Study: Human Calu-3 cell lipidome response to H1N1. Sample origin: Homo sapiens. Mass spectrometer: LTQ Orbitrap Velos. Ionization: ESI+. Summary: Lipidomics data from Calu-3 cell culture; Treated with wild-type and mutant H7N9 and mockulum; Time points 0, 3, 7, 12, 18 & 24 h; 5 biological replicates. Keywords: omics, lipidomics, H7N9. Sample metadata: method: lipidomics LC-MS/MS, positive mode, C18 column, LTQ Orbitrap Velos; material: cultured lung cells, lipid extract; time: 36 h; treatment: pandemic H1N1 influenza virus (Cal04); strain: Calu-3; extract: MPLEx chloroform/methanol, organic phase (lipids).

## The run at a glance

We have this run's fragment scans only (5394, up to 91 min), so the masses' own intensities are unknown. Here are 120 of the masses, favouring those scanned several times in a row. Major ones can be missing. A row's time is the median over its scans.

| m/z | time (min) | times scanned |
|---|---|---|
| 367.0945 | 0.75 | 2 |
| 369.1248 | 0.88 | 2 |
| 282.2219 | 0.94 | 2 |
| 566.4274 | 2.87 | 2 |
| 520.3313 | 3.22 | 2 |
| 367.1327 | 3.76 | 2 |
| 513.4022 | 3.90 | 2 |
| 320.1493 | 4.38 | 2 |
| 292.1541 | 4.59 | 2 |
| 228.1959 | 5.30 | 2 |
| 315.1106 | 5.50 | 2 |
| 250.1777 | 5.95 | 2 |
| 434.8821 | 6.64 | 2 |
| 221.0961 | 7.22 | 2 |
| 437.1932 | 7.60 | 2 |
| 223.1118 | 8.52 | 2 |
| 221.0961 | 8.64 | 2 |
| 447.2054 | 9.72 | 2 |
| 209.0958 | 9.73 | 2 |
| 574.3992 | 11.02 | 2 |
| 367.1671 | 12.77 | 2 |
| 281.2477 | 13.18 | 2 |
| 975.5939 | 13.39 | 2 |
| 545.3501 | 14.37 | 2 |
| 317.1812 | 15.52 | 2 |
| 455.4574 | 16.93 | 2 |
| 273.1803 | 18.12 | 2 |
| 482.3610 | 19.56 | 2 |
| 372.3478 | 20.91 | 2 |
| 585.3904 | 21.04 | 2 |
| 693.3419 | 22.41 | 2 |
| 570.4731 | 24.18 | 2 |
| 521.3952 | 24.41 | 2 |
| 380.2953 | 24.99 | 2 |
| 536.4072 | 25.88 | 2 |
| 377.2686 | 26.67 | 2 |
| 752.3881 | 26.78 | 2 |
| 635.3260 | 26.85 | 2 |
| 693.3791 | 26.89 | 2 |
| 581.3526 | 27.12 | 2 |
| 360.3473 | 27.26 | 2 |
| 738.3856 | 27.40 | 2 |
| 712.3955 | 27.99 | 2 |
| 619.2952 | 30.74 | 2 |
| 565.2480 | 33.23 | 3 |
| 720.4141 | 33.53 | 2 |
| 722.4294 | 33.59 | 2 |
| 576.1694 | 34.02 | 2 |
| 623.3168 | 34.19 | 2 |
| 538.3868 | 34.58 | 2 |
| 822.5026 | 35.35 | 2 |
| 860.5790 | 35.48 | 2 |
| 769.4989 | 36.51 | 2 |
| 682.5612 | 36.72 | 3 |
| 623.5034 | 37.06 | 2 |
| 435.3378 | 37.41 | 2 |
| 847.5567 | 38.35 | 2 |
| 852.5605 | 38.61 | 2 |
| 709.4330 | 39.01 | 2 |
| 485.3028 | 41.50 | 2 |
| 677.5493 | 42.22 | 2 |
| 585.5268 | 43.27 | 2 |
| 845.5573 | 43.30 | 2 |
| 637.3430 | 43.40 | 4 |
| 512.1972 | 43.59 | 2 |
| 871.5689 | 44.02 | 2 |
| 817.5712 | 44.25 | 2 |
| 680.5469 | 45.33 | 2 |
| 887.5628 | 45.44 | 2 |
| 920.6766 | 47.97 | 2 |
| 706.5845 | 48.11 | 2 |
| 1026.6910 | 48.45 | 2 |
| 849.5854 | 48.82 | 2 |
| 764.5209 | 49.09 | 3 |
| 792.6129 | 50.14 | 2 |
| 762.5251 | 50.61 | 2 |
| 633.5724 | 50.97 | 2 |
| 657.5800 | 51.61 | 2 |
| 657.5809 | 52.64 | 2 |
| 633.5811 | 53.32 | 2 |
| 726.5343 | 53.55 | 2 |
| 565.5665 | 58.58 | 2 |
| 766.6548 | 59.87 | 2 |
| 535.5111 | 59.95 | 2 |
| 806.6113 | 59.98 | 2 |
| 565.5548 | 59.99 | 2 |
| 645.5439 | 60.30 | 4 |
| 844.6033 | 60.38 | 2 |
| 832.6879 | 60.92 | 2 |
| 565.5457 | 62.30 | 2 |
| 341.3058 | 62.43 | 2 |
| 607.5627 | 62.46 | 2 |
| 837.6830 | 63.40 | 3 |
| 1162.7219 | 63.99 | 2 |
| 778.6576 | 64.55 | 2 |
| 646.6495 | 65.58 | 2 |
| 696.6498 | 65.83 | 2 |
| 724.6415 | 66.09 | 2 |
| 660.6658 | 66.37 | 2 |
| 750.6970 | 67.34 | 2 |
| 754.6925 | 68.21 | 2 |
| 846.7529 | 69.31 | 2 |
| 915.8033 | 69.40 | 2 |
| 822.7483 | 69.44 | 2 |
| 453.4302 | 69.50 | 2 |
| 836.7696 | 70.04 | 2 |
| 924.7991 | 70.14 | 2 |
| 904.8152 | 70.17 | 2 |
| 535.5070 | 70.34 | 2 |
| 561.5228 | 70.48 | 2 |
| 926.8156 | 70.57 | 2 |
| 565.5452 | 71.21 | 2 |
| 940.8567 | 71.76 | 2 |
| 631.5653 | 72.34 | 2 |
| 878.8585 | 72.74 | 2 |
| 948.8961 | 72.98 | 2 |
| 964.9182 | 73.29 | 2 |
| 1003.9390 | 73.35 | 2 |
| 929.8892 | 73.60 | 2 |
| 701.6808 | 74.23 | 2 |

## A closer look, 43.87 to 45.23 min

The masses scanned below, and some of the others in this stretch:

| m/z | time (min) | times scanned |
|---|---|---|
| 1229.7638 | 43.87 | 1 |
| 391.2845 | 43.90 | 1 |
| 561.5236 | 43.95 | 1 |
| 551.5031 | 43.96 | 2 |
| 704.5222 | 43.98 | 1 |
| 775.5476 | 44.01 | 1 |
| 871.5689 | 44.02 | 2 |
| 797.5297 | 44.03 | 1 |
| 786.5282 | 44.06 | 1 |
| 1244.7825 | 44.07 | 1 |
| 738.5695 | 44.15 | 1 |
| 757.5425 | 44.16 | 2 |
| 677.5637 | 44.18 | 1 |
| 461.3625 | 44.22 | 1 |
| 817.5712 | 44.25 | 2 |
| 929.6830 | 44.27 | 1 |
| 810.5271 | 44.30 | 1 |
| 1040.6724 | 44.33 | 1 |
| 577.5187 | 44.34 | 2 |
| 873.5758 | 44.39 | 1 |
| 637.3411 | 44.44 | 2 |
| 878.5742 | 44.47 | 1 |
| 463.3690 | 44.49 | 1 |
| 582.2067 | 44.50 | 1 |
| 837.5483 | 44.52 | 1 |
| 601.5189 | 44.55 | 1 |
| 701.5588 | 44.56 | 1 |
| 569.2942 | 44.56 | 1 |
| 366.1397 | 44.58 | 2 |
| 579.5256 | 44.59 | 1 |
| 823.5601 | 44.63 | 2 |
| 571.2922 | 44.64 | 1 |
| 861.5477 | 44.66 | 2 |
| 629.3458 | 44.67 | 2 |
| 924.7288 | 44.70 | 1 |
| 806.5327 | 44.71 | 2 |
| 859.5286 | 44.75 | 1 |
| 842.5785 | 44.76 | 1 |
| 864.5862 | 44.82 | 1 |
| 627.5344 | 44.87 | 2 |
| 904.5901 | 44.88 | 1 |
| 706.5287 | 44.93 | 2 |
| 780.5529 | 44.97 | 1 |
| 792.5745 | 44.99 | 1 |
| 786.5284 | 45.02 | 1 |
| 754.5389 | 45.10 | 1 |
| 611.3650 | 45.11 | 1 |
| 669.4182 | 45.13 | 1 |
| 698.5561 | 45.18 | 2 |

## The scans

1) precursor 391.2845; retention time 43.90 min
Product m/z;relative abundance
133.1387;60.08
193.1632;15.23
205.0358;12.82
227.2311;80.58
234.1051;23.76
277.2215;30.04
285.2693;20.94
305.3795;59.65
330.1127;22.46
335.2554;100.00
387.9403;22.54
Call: Best ion formula, uncertain: C24H39O4+.

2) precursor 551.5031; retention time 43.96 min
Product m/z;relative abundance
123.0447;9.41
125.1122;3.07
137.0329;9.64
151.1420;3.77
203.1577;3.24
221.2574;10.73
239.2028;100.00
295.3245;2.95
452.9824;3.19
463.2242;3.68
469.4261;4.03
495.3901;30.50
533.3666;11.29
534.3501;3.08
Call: Ion formula C35H67O4+; adduct and structure open. This scan alone may not settle the call.

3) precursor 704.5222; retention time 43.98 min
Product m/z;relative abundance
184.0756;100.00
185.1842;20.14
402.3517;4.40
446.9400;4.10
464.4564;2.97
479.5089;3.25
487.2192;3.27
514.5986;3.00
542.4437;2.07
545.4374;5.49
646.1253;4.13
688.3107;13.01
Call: [M+H]+ of PC 30:1, C38H74NO8P.
Peak formulas, by exact mass:
184.0756: C12H10NO+

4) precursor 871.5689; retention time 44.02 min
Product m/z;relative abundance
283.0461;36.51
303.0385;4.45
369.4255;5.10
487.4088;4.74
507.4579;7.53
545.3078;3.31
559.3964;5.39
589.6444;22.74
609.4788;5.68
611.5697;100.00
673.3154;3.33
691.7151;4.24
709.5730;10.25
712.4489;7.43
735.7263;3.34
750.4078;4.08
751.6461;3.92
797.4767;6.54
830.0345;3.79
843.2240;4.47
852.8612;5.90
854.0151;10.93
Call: Best ion formula, uncertain: C47H84O12P+. This scan alone may not settle the call.
Peak formulas, by exact mass:
283.0461: C12H11O8+
507.4579: C36H59O+

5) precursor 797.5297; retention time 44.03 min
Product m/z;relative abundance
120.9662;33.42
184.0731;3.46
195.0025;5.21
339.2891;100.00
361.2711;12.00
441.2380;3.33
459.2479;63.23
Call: Best ion formula, uncertain: C42H79NaO10P+.
Peak formulas, by exact mass:
195.0025: C3H9NaO6P+
339.2891: C21H39O3+
361.2711: C21H38NaO3+

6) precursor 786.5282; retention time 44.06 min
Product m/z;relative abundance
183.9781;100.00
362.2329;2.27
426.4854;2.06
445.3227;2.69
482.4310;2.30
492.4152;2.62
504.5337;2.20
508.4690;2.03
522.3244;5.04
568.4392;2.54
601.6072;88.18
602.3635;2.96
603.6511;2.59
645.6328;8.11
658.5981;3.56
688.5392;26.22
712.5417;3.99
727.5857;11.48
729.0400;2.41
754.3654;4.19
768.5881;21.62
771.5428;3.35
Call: Best ion formula, uncertain: C42H77NO10P+.

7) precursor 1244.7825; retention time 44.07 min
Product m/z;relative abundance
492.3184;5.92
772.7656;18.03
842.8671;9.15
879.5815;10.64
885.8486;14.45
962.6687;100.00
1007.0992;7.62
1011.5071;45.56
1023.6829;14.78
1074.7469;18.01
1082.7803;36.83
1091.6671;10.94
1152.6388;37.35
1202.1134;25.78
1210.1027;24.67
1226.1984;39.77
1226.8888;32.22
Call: Best ion formula, uncertain: C60H114N3O23+. This ion alone may not settle the call.

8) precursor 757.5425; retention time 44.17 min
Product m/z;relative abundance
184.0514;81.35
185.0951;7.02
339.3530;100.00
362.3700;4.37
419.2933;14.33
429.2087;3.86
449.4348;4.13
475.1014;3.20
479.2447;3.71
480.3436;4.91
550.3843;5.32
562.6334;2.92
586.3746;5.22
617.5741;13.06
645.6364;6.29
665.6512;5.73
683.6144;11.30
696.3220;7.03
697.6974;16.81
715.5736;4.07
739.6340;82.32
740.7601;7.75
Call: Best ion formula, uncertain: C42H78O9P+. This scan alone may not settle the call. Some main peaks are unassigned, so the spectrum may be mixed.

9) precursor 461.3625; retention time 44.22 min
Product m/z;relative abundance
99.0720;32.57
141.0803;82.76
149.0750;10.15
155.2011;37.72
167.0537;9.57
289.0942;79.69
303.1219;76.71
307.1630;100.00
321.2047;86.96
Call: Best ion formula, uncertain: C29H49O4+. This ion alone may not settle the call. Some main peaks are unassigned, so the spectrum may be mixed.

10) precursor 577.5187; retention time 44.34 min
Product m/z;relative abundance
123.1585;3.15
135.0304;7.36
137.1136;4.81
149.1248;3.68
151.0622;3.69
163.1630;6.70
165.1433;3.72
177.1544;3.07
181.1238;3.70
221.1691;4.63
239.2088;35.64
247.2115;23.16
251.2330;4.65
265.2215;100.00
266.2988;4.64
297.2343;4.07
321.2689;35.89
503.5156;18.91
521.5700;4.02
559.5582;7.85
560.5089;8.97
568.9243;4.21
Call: Best ion formula, uncertain: C37H69O4+.

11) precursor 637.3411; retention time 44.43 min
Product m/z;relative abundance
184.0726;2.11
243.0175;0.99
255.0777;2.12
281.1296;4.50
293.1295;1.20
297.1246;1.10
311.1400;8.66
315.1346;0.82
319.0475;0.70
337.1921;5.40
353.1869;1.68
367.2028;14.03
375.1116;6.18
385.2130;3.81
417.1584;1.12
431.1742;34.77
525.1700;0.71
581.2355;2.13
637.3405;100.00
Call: Ranked ion formulas (unconfirmed): C34H55O7P2+ 0.32. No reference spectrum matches.

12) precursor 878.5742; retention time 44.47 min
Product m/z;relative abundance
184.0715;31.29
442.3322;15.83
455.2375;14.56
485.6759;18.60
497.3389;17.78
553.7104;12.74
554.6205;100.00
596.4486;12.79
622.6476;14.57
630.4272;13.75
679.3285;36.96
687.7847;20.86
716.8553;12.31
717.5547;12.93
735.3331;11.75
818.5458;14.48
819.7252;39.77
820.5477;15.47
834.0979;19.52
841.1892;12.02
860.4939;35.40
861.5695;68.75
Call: Best ion formula, uncertain: C45H85NO13P+. This scan alone may not settle the call.

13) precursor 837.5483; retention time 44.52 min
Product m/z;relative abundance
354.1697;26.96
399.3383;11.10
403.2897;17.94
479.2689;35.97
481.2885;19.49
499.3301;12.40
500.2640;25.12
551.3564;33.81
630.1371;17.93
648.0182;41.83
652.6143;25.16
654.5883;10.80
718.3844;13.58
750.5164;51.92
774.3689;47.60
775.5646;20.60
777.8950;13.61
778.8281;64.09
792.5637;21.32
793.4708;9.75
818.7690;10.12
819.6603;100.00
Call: Best ion formula, uncertain: C43H82O13P+. This ion alone may not settle the call.

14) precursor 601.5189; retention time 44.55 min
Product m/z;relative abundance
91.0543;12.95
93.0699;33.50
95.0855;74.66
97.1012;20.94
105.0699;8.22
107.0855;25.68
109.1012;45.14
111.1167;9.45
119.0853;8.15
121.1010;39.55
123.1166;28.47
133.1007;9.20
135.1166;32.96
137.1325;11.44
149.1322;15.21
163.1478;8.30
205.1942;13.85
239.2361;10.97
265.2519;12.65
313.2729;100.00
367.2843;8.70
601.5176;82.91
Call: Best ion formula, uncertain: C39H69O4+.
Peak formulas, by exact mass:
91.0543: C7H7+
93.0699: C7H9+
95.0855: C7H11+
97.1012: C7H13+
105.0699: C8H9+
107.0855: C8H11+
109.1012: C8H13+
111.1167: C8H15+
119.0853: C9H11+
121.1010: C9H13+
123.1166: C9H15+
133.1007: C10H13+
135.1166: C10H15+
137.1325: C10H17+
149.1322: C11H17+
163.1478: C12H19+
205.1942: C15H25+
239.2361: C16H31O+
265.2519: C18H33O+
313.2729: C19H37O3+
367.2843: C22H39O4+
601.5176: C39H69O4+ precursor

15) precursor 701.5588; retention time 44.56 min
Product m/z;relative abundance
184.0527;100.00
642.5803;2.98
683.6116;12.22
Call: Ion C39H78N2O6P+, likely [M+H]+ of C39H77N2O6P; structure open. Class: Sphingolipids. This scan alone may not settle the call.

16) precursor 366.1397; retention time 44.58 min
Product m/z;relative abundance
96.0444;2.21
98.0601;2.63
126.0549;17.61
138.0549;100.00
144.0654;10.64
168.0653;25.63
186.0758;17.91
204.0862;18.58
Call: Tentatively Gal.beta.1-4GlcNAc, CC(=O)NC1C(O)OC(CO)C(OC2OC(CO)C(O)C(O)C2O)C1O or a related isomer (C14H25NO11, [M+H-H2O]+). Class: Organooxygen compounds.
Peak formulas, by exact mass:
126.0549: C6H8NO2+
138.0549: C7H8NO2+
144.0654: C6H10NO3+
168.0653: C8H10NO3+
186.0758: C8H12NO4+
204.0862: C8H14NO5+

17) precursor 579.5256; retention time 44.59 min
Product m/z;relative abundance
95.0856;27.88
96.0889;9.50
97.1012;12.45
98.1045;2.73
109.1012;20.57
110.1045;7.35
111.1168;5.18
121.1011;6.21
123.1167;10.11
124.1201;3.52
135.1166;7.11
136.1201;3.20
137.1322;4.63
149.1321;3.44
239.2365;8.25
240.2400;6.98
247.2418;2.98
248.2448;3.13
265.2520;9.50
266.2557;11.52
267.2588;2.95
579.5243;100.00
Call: Best ion formula, uncertain: C37H69O4+.

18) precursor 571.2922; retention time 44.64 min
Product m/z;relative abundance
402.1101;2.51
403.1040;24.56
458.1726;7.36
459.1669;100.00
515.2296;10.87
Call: Tentatively Belfosdil, CCCCOP(=O)(CC(CCOc1ccccc1)CP(=O)(OCCCC)OCCCC)OCCCC (C27H50O7P2, [M+Na]+). Class: Organic phosphonic acids and derivatives.
Peak formulas, by exact mass:
403.1040: C15H26NaO7P2+
459.1669: C19H34NaO7P2+
515.2296: C23H42NaO7P2+ (loss of C4H8)
Possible structures for C27H50O7P2 [M+Na]+ (probability):
Belfosdil, CCCCOP(=O)(CC(CCOc1ccccc1)CP(=O)(OCCCC)OCCCC)OCCCC 0.57
none of these 0.43

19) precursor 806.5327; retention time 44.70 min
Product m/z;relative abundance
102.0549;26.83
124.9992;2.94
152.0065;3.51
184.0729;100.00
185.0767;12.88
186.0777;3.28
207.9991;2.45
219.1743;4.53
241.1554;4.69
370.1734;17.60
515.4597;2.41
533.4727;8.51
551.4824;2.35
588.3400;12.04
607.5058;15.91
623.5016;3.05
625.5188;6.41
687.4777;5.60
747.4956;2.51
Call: Best ion formula, uncertain: C45H77NO9P+.
Peak formulas, by exact mass:
102.0549: C4H8NO2+
184.0729: C5H15NO4P+
219.1743: C15H23O+
241.1554: C10H26O4P+
533.4727: C38H61O+
588.3400: C30H53O9P+•

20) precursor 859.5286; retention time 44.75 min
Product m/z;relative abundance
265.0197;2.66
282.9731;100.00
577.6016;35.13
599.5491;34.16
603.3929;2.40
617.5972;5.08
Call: Ion formula C43H81NaO13P+; adduct and structure open. This scan alone may not settle the call.

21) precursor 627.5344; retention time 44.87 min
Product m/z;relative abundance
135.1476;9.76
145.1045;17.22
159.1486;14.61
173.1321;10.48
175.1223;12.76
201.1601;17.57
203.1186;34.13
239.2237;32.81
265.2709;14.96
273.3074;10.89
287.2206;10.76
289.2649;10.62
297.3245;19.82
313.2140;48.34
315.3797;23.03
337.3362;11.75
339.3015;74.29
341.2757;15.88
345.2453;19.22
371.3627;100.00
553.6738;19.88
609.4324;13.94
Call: Ion formula C41H71O4+; adduct and structure open. This scan alone may not settle the call.

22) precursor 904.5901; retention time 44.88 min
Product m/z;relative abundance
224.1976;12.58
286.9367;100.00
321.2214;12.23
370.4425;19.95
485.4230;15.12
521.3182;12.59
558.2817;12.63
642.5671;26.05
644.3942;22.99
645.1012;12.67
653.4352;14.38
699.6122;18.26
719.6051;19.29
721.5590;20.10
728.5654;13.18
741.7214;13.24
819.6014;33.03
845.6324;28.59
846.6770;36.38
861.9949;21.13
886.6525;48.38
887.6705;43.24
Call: Best ion formula, uncertain: C47H87NO13P+.

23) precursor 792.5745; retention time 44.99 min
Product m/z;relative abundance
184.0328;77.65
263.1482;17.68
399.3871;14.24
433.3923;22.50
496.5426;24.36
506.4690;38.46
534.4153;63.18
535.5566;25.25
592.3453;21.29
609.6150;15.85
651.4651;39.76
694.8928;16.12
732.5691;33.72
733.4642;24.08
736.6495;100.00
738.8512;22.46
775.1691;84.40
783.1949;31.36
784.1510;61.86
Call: Best ion formula, uncertain: C42H83NO10P+. This scan alone may not settle the call.

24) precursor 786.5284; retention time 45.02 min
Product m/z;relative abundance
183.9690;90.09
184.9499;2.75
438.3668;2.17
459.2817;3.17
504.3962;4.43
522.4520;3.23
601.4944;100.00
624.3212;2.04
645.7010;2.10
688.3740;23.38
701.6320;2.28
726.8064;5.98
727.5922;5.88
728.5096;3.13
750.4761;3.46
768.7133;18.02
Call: Best ion formula, uncertain: C42H77NO10P+. This scan alone may not settle the call. Some main peaks are unassigned, so the spectrum may be mixed.

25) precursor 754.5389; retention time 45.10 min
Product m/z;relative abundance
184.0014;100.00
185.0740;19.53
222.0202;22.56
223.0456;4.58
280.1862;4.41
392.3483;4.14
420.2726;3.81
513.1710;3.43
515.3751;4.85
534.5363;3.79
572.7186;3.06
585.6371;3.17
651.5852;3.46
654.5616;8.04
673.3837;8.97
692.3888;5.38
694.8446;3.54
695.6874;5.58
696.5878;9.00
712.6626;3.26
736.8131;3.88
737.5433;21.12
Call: Tentatively the lipid PC 34:4 (C42H76NO8P, [M+H]+). This scan alone may not settle the call.
Peak formulas, by exact mass:
184.0014: C3H7NO6P+
515.3751: C32H51O5+
654.5616: C39H77NO4P+ (loss of C3O4)

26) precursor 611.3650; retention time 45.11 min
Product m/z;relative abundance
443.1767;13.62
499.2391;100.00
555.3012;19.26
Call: Best ion formula, uncertain: C40H52O3P+. Class: Benzene and substituted derivatives.
Peak formulas, by exact mass:
443.1767: C28H28O3P+
499.2391: C32H36O3P+
555.3012: C36H44O3P+ (loss of C4H8)
Possible structures for C40H51O3P [M+H]+ (probability):
CC(C)(C)c1ccc(OP(Oc2ccc(-c3ccccc3)cc2)Oc2ccc(C(C)(C)C)cc2C(C)(C)C)c(C(C)(C)C)c1 (in silico) 0.10
none of these 0.90

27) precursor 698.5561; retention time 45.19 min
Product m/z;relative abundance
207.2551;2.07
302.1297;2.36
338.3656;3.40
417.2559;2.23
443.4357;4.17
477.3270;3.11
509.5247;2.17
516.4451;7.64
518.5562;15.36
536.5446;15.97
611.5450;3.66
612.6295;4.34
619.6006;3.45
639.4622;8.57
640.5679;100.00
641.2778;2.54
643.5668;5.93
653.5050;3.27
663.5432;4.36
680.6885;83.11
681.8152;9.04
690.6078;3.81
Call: Ion formula C40H76NO8+; adduct and structure open. This scan alone may not settle the call.

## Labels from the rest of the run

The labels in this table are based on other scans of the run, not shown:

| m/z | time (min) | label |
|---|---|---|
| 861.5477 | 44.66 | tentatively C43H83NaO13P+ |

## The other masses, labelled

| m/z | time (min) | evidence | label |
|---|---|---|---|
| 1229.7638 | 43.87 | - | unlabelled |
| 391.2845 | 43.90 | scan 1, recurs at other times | tentatively C24H39O4+ (perhaps background, or a peak's tail) |
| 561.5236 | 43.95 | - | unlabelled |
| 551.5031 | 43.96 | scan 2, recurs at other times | probably C35H67O4+ (perhaps background, or a peak's tail) |
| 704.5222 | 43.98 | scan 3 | PC 30:1, C38H74NO8P [M+H]+ |
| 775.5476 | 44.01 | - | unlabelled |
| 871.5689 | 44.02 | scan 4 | tentatively C47H84O12P+ |
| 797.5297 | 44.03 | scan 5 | tentatively C42H79NaO10P+ |
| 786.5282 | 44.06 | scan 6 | tentatively C42H77NO10P+ |
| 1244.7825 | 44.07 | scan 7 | tentatively C60H114N3O23+ |
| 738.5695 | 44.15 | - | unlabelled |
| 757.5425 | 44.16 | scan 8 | tentatively C42H78O9P+ (the spectrum may be mixed) |
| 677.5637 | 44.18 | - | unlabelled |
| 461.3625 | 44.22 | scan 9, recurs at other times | tentatively C29H49O4+ (the spectrum may be mixed) (perhaps background, or a peak's tail) |
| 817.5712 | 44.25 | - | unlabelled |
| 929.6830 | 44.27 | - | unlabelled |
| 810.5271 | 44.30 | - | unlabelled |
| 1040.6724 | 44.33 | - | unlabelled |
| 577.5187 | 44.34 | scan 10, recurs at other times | tentatively C37H69O4+ (perhaps background, or a peak's tail) |
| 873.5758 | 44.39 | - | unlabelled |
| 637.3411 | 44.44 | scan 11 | unlabelled |
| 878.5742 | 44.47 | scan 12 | tentatively C45H85NO13P+ |
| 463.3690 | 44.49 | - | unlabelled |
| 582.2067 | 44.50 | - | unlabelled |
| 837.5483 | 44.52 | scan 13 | tentatively C43H82O13P+ |
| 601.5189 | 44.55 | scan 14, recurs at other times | tentatively C39H69O4+ (perhaps background, or a peak's tail) |
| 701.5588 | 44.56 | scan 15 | probably C39H77N2O6P [M+H]+ |
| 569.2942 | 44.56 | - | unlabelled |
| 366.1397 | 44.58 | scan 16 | tentatively Gal.beta.1-4GlcNAc or an isomer, C14H25NO11 [M+H-H2O]+ |
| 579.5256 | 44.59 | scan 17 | perhaps an isotope peak of C37H69O4+ |
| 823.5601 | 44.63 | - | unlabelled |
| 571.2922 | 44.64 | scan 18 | tentatively Belfosdil, C27H50O7P2 [M+Na]+ |
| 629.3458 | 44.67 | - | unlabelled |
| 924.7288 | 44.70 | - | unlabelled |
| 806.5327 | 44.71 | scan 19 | tentatively C45H77NO9P+ |
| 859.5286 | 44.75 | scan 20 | probably C43H81NaO13P+ |
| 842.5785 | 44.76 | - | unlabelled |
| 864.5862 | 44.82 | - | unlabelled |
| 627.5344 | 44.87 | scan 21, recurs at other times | probably C41H71O4+ (perhaps background, or a peak's tail) |
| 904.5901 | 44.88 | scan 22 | tentatively C47H87NO13P+ |
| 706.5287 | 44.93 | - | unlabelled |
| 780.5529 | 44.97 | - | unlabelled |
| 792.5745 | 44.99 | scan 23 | tentatively C42H83NO10P+ |
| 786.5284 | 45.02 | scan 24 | tentatively C42H77NO10P+ (the spectrum may be mixed) |
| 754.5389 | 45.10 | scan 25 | tentatively PC 34:4, C42H76NO8P [M+H]+ |
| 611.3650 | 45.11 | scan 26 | tentatively C40H52O3P+ |
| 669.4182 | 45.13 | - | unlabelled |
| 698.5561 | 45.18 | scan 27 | probably C40H76NO8+ |